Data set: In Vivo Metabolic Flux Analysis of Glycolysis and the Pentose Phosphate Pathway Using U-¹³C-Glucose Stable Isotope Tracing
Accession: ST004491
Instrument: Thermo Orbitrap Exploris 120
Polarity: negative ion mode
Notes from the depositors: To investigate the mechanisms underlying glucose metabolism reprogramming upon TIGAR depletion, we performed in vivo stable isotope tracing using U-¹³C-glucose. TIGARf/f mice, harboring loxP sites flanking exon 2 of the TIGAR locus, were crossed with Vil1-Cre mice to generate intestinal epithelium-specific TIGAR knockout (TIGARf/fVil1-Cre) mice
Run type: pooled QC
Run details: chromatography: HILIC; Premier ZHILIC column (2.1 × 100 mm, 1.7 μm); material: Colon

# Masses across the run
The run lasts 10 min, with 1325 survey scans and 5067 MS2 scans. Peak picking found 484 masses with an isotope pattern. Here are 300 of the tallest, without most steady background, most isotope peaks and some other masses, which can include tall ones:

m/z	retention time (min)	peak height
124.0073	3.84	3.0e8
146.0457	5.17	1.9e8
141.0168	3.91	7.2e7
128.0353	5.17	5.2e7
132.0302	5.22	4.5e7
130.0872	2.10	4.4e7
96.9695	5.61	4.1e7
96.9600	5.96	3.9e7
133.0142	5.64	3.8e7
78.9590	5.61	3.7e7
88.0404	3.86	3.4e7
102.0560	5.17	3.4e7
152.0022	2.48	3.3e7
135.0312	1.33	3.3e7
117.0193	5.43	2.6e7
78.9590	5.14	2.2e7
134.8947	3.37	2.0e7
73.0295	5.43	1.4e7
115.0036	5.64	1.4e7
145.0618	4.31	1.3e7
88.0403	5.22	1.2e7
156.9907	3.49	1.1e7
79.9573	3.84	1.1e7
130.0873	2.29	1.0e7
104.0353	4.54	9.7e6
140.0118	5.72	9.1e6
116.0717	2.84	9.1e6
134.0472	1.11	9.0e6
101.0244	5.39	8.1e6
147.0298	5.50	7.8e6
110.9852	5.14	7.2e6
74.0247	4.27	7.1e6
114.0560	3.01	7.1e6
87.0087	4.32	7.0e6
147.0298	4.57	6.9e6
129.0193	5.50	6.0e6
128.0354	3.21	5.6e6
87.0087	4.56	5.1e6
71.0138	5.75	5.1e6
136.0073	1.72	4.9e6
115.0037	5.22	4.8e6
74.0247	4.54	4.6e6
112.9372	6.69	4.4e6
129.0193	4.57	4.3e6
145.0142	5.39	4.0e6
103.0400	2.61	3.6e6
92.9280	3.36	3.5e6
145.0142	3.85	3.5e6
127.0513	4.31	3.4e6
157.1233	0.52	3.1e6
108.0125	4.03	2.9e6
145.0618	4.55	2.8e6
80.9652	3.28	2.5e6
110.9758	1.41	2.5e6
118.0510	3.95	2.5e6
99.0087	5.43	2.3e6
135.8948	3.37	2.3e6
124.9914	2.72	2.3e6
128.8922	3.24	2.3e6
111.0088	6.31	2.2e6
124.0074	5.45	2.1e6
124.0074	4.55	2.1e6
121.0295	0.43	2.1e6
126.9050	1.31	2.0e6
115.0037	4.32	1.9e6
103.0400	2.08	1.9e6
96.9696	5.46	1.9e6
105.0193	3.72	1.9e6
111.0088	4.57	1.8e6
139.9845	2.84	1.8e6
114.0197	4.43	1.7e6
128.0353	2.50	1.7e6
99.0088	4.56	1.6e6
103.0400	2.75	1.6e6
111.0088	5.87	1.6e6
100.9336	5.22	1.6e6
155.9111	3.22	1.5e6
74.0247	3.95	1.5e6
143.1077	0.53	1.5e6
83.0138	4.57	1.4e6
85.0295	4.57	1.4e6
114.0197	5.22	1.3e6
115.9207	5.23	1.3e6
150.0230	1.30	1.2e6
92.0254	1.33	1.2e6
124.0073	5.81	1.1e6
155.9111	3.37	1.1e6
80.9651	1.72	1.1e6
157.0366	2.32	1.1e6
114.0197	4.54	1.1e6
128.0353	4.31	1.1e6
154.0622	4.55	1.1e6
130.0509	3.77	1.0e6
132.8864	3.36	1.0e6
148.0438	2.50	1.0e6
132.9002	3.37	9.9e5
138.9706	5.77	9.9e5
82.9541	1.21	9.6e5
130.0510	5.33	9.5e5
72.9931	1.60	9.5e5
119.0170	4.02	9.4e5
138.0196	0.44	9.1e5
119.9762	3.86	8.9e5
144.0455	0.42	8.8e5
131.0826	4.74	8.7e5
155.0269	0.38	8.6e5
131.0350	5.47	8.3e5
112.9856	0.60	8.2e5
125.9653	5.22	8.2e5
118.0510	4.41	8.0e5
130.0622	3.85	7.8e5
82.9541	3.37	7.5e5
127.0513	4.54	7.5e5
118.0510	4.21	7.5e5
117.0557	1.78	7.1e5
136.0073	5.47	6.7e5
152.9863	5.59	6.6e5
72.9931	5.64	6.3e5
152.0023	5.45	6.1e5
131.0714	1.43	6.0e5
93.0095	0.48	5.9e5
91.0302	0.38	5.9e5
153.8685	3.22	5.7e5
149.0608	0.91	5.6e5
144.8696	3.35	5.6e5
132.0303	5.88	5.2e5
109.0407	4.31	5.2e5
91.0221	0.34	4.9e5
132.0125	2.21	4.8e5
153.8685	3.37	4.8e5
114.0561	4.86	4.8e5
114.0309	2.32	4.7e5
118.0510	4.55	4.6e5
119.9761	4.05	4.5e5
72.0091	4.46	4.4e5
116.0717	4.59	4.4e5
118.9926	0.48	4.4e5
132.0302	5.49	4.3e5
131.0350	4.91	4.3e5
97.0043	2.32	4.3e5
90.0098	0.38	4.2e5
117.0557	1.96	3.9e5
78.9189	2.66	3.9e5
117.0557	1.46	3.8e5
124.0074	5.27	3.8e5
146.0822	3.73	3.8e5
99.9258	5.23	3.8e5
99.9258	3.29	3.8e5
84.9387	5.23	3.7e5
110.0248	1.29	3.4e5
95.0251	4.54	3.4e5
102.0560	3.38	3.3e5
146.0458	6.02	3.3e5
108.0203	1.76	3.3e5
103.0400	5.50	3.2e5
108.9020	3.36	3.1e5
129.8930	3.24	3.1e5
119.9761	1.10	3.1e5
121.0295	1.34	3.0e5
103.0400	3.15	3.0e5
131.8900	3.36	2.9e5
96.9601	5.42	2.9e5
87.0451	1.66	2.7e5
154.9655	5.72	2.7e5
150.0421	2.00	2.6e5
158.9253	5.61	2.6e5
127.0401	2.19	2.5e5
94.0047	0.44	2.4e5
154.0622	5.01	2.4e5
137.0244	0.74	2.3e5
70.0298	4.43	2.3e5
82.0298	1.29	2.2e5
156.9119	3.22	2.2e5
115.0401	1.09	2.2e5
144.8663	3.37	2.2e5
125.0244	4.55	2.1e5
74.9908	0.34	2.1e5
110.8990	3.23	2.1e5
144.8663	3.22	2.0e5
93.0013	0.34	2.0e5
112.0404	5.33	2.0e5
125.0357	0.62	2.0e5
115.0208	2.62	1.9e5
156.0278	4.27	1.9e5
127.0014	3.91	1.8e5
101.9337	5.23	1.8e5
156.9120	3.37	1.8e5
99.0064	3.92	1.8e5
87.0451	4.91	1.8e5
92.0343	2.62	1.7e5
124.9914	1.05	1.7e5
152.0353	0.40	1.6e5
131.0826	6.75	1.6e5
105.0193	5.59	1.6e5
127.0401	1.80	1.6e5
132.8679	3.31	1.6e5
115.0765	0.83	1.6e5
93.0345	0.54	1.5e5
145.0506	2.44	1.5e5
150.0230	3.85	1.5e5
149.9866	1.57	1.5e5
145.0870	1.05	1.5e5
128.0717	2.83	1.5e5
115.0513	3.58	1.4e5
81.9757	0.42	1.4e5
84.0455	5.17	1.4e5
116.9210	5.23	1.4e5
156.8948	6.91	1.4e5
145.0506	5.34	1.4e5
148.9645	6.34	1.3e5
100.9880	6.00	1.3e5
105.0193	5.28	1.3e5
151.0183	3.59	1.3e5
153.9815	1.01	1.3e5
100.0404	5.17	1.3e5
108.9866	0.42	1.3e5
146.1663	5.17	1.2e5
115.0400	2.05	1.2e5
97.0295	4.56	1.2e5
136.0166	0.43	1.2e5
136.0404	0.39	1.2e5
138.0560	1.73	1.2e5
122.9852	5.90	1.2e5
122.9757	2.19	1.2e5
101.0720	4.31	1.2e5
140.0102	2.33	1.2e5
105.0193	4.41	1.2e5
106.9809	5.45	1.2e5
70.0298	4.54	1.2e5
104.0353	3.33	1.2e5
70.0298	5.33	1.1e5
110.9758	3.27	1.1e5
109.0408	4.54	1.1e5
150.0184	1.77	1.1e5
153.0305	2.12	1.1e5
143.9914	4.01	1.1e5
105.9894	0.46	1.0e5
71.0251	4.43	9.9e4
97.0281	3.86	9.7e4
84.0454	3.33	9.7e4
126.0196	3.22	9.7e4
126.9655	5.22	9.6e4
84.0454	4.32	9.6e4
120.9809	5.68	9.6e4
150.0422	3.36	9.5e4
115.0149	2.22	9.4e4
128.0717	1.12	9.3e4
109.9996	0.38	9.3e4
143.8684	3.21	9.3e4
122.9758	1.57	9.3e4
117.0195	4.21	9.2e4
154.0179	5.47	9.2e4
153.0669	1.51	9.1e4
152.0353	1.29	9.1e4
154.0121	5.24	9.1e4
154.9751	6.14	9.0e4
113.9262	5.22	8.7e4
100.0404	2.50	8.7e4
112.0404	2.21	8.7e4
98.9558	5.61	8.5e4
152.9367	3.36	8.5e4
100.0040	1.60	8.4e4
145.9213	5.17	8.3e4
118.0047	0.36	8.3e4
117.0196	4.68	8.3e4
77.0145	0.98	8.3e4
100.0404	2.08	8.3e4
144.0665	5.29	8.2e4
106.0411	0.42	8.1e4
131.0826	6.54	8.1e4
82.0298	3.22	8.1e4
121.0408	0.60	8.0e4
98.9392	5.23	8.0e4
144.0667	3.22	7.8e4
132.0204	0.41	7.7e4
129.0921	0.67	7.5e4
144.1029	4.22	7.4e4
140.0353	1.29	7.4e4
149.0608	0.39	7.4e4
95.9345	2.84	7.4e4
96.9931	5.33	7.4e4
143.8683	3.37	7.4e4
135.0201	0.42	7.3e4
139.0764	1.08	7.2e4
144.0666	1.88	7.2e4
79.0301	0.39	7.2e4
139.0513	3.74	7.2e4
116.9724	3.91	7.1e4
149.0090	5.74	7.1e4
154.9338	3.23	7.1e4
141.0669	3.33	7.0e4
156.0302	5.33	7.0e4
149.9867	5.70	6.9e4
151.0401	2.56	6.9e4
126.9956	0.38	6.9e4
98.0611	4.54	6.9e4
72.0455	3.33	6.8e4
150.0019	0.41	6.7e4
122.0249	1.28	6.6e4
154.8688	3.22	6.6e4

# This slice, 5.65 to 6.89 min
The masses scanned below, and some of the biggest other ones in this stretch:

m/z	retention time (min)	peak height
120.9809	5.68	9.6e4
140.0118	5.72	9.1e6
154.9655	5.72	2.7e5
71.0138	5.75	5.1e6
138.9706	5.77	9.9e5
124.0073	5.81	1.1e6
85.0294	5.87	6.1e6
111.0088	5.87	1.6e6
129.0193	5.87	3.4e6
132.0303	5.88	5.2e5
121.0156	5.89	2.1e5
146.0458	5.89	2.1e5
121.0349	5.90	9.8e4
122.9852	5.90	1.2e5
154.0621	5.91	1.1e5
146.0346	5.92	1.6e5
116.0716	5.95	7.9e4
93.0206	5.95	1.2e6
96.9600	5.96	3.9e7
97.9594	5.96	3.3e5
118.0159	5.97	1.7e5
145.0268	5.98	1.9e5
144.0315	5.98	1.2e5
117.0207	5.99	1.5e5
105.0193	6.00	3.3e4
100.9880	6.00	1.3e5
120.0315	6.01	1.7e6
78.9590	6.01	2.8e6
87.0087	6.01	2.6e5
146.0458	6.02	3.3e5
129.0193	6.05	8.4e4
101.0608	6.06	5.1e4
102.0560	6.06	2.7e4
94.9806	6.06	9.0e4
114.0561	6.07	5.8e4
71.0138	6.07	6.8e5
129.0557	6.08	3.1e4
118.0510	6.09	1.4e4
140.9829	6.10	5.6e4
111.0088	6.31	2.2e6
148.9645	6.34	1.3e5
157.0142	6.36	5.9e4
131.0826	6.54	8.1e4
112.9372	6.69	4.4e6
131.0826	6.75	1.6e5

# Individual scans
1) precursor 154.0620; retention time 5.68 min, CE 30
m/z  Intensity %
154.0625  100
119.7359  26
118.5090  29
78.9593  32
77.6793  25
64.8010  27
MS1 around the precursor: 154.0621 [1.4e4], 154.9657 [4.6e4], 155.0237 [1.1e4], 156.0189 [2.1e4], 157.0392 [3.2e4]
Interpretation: Composition C6H8N3O2-; not identified further. A better scan would help confirm this. Some main peaks are unassigned, so the spectrum may be mixed.

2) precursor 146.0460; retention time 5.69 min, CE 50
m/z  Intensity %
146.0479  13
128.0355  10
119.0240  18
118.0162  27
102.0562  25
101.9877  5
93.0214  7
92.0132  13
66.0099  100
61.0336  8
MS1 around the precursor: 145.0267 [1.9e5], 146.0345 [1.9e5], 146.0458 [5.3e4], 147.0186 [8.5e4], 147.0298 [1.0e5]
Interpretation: Composition C5H8NO4-; not identified further. The spectrum may be mixed.

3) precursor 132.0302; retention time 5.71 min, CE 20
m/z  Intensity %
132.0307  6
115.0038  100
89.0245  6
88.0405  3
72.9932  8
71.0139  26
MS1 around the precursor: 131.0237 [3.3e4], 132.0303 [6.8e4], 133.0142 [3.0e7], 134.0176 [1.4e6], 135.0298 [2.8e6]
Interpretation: [M-H]- of C4H7NO4: Aspartic acid, NC(CC(=O)O)C(=O)O. Confidence 0.94.
Ranked candidates for C4H7NO4 [M-H]-: Aspartic acid, NC(CC(=O)O)C(=O)O: 94%; other: 6%

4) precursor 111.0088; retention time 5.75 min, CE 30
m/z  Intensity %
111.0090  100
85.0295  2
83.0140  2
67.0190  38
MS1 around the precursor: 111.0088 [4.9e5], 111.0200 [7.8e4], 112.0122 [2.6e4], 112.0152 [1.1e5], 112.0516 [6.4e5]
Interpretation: Ion C5H3O3-, likely [M-H]- of C5H4O3; structure open. Confidence 0.99.
Ranked candidates for C5H4O3 [M-H]-: Citraconic anhydride, CC1=CC(=O)OC1=O: 14%; 4-hydroxy-5-methylidenefuran-2-one, C=C1OC(=O)C=C1O: 7%; C=C1C=C(O)C(=O)O1 (in silico): 4%; other: 75%

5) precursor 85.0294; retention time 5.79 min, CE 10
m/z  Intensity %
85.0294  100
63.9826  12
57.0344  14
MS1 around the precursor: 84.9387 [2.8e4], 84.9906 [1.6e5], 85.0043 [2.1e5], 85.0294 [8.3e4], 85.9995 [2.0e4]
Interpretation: Composition C4H5O2-; not identified further. Possibly formed in the source. Confidence 0.98.

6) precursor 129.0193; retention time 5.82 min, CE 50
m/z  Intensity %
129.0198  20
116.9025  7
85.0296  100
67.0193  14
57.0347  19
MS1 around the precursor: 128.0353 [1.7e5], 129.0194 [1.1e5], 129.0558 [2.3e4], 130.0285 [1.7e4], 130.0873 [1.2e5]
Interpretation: Composition C5H5O4-; not identified further. Confidence 1.00.

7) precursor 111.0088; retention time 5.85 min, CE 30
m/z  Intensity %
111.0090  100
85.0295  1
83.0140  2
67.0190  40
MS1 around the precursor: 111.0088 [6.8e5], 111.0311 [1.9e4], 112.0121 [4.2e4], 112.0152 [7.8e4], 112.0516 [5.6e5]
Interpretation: Ion C5H3O3-, likely [M-H]- of C5H4O3; structure open. Confidence 0.99.
Ranked candidates for C5H4O3 [M-H]-: Citraconic anhydride, CC1=CC(=O)OC1=O: 14%; 4-hydroxy-5-methylidenefuran-2-one, C=C1OC(=O)C=C1O: 7%; C=C1C=C(O)C(=O)O1 (in silico): 4%; other: 75%

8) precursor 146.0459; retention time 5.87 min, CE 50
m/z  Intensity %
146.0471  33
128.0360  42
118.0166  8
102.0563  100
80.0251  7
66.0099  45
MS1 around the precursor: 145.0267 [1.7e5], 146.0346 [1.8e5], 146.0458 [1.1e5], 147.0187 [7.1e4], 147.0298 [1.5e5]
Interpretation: [M-H]- of C5H9NO4: glutamic acid, NC(CCC(=O)O)C(=O)O. Confidence 0.96. Class: Carboxylic acids and derivatives.
Ranked candidates for C5H9NO4 [M-H]-: glutamic acid, NC(CCC(=O)O)C(=O)O: 96%; other: 4%

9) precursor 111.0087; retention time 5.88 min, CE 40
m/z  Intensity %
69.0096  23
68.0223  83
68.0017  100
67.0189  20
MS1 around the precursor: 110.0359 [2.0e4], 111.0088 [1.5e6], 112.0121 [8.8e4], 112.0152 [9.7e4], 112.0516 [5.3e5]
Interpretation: Ion formula probably C5H3O3-. Some main peaks are unassigned, so the spectrum may be mixed.

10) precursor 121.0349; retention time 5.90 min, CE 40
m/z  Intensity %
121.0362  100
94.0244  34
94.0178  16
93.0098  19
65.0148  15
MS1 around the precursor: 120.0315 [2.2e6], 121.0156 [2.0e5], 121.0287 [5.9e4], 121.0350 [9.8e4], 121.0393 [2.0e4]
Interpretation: Ion formula probably C4H2N5-. The selected precursor is its M+1 isotope peak. The spectrum may be mixed.

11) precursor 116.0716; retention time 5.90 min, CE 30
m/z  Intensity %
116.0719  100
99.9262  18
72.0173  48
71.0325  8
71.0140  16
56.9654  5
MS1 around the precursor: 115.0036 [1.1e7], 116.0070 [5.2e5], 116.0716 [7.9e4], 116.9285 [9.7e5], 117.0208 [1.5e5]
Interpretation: Ion C5H10NO2-, likely [M-H]- of C5H11NO2; structure open. The spectrum may be mixed.

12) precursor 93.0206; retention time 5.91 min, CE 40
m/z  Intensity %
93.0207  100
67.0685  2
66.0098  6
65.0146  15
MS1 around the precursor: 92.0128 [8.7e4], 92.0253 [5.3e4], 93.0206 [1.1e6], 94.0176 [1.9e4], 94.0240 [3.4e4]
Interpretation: Ion C3HN4-, likely [M-H]- of C3H2N4; structure open.

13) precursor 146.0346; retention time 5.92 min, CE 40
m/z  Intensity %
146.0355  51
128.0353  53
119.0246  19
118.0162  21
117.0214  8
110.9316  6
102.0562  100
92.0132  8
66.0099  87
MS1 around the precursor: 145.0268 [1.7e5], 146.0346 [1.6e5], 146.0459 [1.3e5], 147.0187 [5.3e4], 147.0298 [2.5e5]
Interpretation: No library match. No confident formula. Losses from the precursor: HCN to 119.0246.

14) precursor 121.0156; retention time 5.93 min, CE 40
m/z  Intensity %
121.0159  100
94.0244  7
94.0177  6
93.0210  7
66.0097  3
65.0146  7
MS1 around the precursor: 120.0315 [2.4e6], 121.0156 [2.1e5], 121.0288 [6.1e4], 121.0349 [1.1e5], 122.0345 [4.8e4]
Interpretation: Ion formula probably C4HN4O-. Confidence 0.73.

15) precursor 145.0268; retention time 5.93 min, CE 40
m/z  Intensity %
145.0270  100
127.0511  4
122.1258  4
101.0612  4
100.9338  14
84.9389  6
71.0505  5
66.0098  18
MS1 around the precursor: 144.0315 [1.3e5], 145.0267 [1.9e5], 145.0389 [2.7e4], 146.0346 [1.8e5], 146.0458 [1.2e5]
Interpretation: Composition C5HN6-; not identified further. A better scan would help confirm this.

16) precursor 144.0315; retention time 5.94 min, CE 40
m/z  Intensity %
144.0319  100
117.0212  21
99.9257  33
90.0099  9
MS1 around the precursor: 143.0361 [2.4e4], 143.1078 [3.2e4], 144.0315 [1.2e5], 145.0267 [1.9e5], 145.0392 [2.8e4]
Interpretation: Ion formula probably C6H2N5-.

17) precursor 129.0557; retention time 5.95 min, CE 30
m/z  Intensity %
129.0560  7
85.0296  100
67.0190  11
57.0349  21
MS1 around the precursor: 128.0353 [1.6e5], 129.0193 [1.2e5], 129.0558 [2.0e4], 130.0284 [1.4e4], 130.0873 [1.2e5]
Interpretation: Ion C6H9O3-, likely [M-H]- of C6H10O3; structure open. Confidence 0.92.
Ranked candidates for C6H10O3 [M-H]-: 2-(1-hydroxyethyl)but-3-enoic acid, C=CC(C(=O)O)C(C)O: 15%; 2-Oxohexanoic acid, CCCCC(=O)C(=O)O: 6%; 4-(2-hydroxypropyl)oxetan-2-one, CC(O)CC1CC(=O)O1: 4%; Sherry lactone, CC(O)C1CCC(=O)O1: 3%; other: 72%

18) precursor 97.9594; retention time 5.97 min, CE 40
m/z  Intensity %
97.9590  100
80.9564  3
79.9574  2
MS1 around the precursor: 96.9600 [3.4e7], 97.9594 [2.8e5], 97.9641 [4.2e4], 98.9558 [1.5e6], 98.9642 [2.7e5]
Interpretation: Reads as inorganic or metal-containing ion. Confidence 0.80.

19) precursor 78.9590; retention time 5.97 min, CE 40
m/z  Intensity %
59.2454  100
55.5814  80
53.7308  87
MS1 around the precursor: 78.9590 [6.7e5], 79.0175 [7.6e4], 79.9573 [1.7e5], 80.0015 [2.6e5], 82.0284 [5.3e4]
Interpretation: Ion formula probably O3P-. Possibly formed in the source. Some main peaks are unassigned, so the spectrum may be mixed.

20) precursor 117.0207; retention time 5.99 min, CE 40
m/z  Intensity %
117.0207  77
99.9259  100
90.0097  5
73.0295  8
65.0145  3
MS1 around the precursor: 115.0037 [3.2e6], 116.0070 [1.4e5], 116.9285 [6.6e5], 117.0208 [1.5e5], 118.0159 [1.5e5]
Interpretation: Composition C5HN4-; not identified further. Possibly formed in the source. The spectrum may be mixed.

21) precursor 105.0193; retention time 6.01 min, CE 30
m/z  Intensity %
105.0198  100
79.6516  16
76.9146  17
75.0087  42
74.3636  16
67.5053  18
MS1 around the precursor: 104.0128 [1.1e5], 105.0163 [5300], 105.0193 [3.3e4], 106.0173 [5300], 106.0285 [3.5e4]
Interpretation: Composition C3H5O4-; not identified further. A better scan would help confirm this.

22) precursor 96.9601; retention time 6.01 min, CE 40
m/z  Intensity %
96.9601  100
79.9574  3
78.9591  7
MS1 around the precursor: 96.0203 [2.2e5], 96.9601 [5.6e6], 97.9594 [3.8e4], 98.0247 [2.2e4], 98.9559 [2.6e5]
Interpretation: Composition HO4S-; not identified further. Possibly formed in the source.

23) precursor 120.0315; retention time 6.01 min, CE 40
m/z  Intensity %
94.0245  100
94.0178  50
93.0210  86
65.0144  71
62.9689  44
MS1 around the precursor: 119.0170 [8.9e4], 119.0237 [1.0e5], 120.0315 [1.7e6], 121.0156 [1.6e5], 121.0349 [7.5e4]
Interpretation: Ion C4H2N5-, likely [M-H]- of C4H3N5; structure open. Some main peaks are unassigned, so the spectrum may be mixed.

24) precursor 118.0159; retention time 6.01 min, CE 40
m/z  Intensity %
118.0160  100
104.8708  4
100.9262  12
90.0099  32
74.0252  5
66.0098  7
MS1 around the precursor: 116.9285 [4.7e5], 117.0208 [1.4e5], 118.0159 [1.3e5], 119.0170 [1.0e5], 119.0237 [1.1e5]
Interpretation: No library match. No confident formula. Losses from the precursor: CO2 to 74.0252. By mass alone: 74.0252 C2H4NO2-.

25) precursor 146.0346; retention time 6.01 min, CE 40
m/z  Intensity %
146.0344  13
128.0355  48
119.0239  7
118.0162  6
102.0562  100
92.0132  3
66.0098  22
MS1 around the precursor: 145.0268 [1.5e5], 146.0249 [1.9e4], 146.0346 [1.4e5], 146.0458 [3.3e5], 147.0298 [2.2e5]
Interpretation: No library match. No confident formula. The spectrum may be mixed.

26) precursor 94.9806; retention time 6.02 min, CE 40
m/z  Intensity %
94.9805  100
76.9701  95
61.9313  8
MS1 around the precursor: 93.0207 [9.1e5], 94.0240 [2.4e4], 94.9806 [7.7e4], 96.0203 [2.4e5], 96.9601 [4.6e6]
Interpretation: Ion CH3O3S-, likely [M-H]- of CH4O3S; structure open. A better scan would help confirm this. Confidence 0.87.
Ranked candidates for CH4O3S [M-H]-: Methanesulfonic acid, CS(=O)(=O)O: 27%; C=S(=O)(O)O: 6%; other: 67%

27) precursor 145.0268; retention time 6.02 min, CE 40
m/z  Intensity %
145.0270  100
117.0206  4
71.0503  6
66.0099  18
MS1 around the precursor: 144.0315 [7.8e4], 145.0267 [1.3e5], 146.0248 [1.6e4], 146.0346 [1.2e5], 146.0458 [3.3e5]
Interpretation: Ion C5HN6-, likely [M-H]- of C5H2N6; structure open.

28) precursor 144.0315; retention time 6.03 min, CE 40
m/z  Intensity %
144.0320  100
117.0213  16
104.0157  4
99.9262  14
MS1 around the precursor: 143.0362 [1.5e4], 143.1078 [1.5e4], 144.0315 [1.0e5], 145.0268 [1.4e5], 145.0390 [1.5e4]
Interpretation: Composition C6H2N5-; not identified further.

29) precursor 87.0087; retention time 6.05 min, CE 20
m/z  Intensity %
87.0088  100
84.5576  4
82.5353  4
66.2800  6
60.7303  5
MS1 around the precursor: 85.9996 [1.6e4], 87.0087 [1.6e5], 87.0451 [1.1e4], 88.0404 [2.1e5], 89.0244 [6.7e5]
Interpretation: Ion formula probably C3H3O3-. Another ion of the same compound would help confirm this.

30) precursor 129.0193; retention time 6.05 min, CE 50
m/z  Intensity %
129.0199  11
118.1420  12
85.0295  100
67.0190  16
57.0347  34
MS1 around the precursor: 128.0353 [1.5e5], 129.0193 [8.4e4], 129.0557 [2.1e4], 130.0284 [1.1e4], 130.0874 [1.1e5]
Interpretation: Composition C5H5O4-; not identified further. Confidence 1.00.

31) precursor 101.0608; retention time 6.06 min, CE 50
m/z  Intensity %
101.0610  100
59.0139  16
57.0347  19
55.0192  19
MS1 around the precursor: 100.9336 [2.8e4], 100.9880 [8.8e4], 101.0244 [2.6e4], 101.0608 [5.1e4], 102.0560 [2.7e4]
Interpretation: Ion C5H9O2-, likely [M-H]- of C5H10O2; structure open. Confidence 0.95.
Ranked candidates for C5H10O2 [M-H]-: Propyl acetate, CCCOC(C)=O: 11%; 1-propan-2-yloxyethenol, C=C(O)OC(C)C: 3%; other: 86%

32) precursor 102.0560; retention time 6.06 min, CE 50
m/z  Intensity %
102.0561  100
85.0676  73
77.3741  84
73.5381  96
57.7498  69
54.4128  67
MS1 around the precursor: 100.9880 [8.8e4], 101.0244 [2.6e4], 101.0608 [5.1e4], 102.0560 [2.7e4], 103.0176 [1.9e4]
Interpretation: Ion formula probably C4H8NO2-. Possibly formed in the source. Some main peaks are unassigned, so the spectrum may be mixed.

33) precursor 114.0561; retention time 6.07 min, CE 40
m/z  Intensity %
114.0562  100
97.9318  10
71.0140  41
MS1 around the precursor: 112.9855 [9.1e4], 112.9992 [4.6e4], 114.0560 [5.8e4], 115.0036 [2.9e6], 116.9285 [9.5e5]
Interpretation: Ion C5H8NO2-, likely [M-H]- of C5H9NO2; structure open. Confidence 0.98.
Ranked candidates for C5H9NO2 [M-H]-: 1-methylazetidine-2-carboxylic acid, CN1CCC1C(=O)O: 14%; 2-(ethenylamino)propanoic acid, C=CNC(C)C(=O)O: 6%; 3-aminocyclobutane-1-carboxylic acid, NC1CC(C(=O)O)C1: 5%; 2-aminocyclobutane-1-carboxylic acid, NC1CCC1C(=O)O: 5%; 4-methylazetidine-2-carboxylic acid, CC1CC(C(=O)O)N1: 5%; other: 65%

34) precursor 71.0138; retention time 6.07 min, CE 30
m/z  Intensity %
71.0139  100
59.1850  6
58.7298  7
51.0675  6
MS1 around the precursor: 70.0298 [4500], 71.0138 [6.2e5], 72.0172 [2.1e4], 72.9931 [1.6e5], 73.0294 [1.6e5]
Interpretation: Ion formula probably C3H3O2-. A better scan would help confirm this.

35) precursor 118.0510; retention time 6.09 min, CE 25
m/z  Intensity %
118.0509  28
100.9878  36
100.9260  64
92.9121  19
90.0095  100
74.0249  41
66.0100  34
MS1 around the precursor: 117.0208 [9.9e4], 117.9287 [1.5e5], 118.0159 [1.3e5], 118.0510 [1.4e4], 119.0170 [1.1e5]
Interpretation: Composition C4H8NO3-; not identified further. The spectrum may be mixed.

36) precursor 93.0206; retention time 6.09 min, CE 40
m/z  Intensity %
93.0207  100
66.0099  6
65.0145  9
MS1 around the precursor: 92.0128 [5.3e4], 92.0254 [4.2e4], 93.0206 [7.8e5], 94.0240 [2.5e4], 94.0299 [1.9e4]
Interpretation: Ion C3HN4-, likely [M-H]- of C3H2N4; structure open.

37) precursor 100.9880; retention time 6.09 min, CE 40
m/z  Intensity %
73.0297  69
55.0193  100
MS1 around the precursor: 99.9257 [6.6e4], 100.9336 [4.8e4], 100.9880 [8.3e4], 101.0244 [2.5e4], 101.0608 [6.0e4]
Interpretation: Ion formula probably C3HO4-. A better scan would help confirm this. The spectrum may be mixed.

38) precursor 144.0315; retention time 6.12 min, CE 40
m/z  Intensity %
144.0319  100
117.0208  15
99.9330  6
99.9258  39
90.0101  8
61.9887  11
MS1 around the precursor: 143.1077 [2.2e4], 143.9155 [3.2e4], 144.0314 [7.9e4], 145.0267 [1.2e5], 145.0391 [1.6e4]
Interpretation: Ion formula probably C6H2N5-.

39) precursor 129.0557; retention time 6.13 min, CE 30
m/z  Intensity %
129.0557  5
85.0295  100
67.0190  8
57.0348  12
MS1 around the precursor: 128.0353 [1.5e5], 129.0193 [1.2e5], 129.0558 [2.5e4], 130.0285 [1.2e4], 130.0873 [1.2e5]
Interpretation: Composition C6H9O3-; not identified further. Confidence 1.00.

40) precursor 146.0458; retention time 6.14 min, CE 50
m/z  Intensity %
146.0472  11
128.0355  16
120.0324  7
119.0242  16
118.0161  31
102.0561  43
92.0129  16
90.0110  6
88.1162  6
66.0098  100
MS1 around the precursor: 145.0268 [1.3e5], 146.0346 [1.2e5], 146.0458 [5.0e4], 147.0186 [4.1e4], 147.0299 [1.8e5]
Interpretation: Composition C5H8NO4-; not identified further. The spectrum may be mixed.

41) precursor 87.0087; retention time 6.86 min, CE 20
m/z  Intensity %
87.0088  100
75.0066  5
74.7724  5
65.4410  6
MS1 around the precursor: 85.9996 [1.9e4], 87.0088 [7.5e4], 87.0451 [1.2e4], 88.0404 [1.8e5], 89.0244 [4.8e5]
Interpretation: Ion formula probably C3H3O3-. Another ion of the same compound would help confirm this.

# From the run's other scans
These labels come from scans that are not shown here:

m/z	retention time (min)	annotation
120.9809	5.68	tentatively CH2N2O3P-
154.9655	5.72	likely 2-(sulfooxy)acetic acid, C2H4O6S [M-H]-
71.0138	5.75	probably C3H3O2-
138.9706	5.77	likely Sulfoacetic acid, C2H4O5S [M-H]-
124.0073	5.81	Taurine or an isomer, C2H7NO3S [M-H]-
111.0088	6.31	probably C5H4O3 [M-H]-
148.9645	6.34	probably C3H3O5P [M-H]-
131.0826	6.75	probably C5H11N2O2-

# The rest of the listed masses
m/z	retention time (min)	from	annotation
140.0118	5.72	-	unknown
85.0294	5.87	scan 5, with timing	C4H5O2-, probably an in-source fragment of the molecule that gives 129.0193 (C5H5O4-)
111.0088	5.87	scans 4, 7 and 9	probably C5H4O3 [M-H]-
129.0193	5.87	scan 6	C5H5O4-
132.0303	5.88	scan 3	Aspartic acid, C4H7NO4 [M-H]-
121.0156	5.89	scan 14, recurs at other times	tentatively C4HN4O- (perhaps background, or a peak's tail)
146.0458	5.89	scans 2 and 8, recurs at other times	glutamic acid, C5H9NO4 [M-H]- (perhaps background, or a peak's tail)
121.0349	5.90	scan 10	perhaps an isotope peak of C4H2N5-
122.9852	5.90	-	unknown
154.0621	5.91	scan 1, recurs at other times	probably C6H8N3O2- (the spectrum may be mixed) (perhaps background, or a peak's tail)
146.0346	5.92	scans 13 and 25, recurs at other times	unknown (perhaps background, or a peak's tail)
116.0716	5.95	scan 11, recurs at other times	probably C5H11NO2 [M-H]- (the spectrum may be mixed) (perhaps background, or a peak's tail)
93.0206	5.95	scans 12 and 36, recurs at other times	probably C3H2N4 [M-H]- (perhaps background, or a peak's tail)
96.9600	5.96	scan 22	probably HO4S-
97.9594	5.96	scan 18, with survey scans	probably an isotope peak of 96.9600
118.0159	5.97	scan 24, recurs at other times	unknown (perhaps background, or a peak's tail)
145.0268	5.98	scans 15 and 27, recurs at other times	probably C5H2N6 [M-H]- (perhaps background, or a peak's tail)
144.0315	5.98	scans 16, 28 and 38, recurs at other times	tentatively C6H2N5- (perhaps background, or a peak's tail)
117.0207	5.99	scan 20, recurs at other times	probably C5HN4- (the spectrum may be mixed) (perhaps background, or a peak's tail)
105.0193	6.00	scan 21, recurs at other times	probably C3H5O4- (perhaps background, or a peak's tail)
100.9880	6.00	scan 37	tentatively C3HO4- (the spectrum may be mixed)
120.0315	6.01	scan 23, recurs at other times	probably C4H3N5 [M-H]- (the spectrum may be mixed) (perhaps background, or a peak's tail)
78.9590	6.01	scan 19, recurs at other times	tentatively O3P- (the spectrum may be mixed) (perhaps background, or a peak's tail)
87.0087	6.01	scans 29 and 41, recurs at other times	tentatively C3H3O3- (perhaps background, or a peak's tail)
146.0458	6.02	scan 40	probably C5H8NO4- (the spectrum may be mixed)
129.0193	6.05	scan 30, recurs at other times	C5H5O4- (perhaps background, or a peak's tail)
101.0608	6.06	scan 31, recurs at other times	probably C5H10O2 [M-H]- (perhaps background, or a peak's tail)
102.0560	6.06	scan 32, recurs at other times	tentatively C4H8NO2- (the spectrum may be mixed) (perhaps background, or a peak's tail)
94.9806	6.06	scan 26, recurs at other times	probably CH4O3S [M-H]- (perhaps background, or a peak's tail)
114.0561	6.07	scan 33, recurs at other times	probably C5H9NO2 [M-H]- (perhaps background, or a peak's tail)
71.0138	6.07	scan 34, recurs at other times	tentatively C3H3O2- (perhaps background, or a peak's tail)
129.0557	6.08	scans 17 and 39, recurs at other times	probably C6H10O3 [M-H]- (perhaps background, or a peak's tail)
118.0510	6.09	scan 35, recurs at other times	probably C4H8NO3- (the spectrum may be mixed) (perhaps background, or a peak's tail)
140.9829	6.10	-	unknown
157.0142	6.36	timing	probably [M+HCOO]- of the molecule that gives 111.0088 (C5H4O3)
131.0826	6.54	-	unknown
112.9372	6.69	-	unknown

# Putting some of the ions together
- At 6.31 min, 2 masses probably come from one molecule, C5H4O3: 111.0088 [M-H]- and 157.0142 [M+HCOO]-.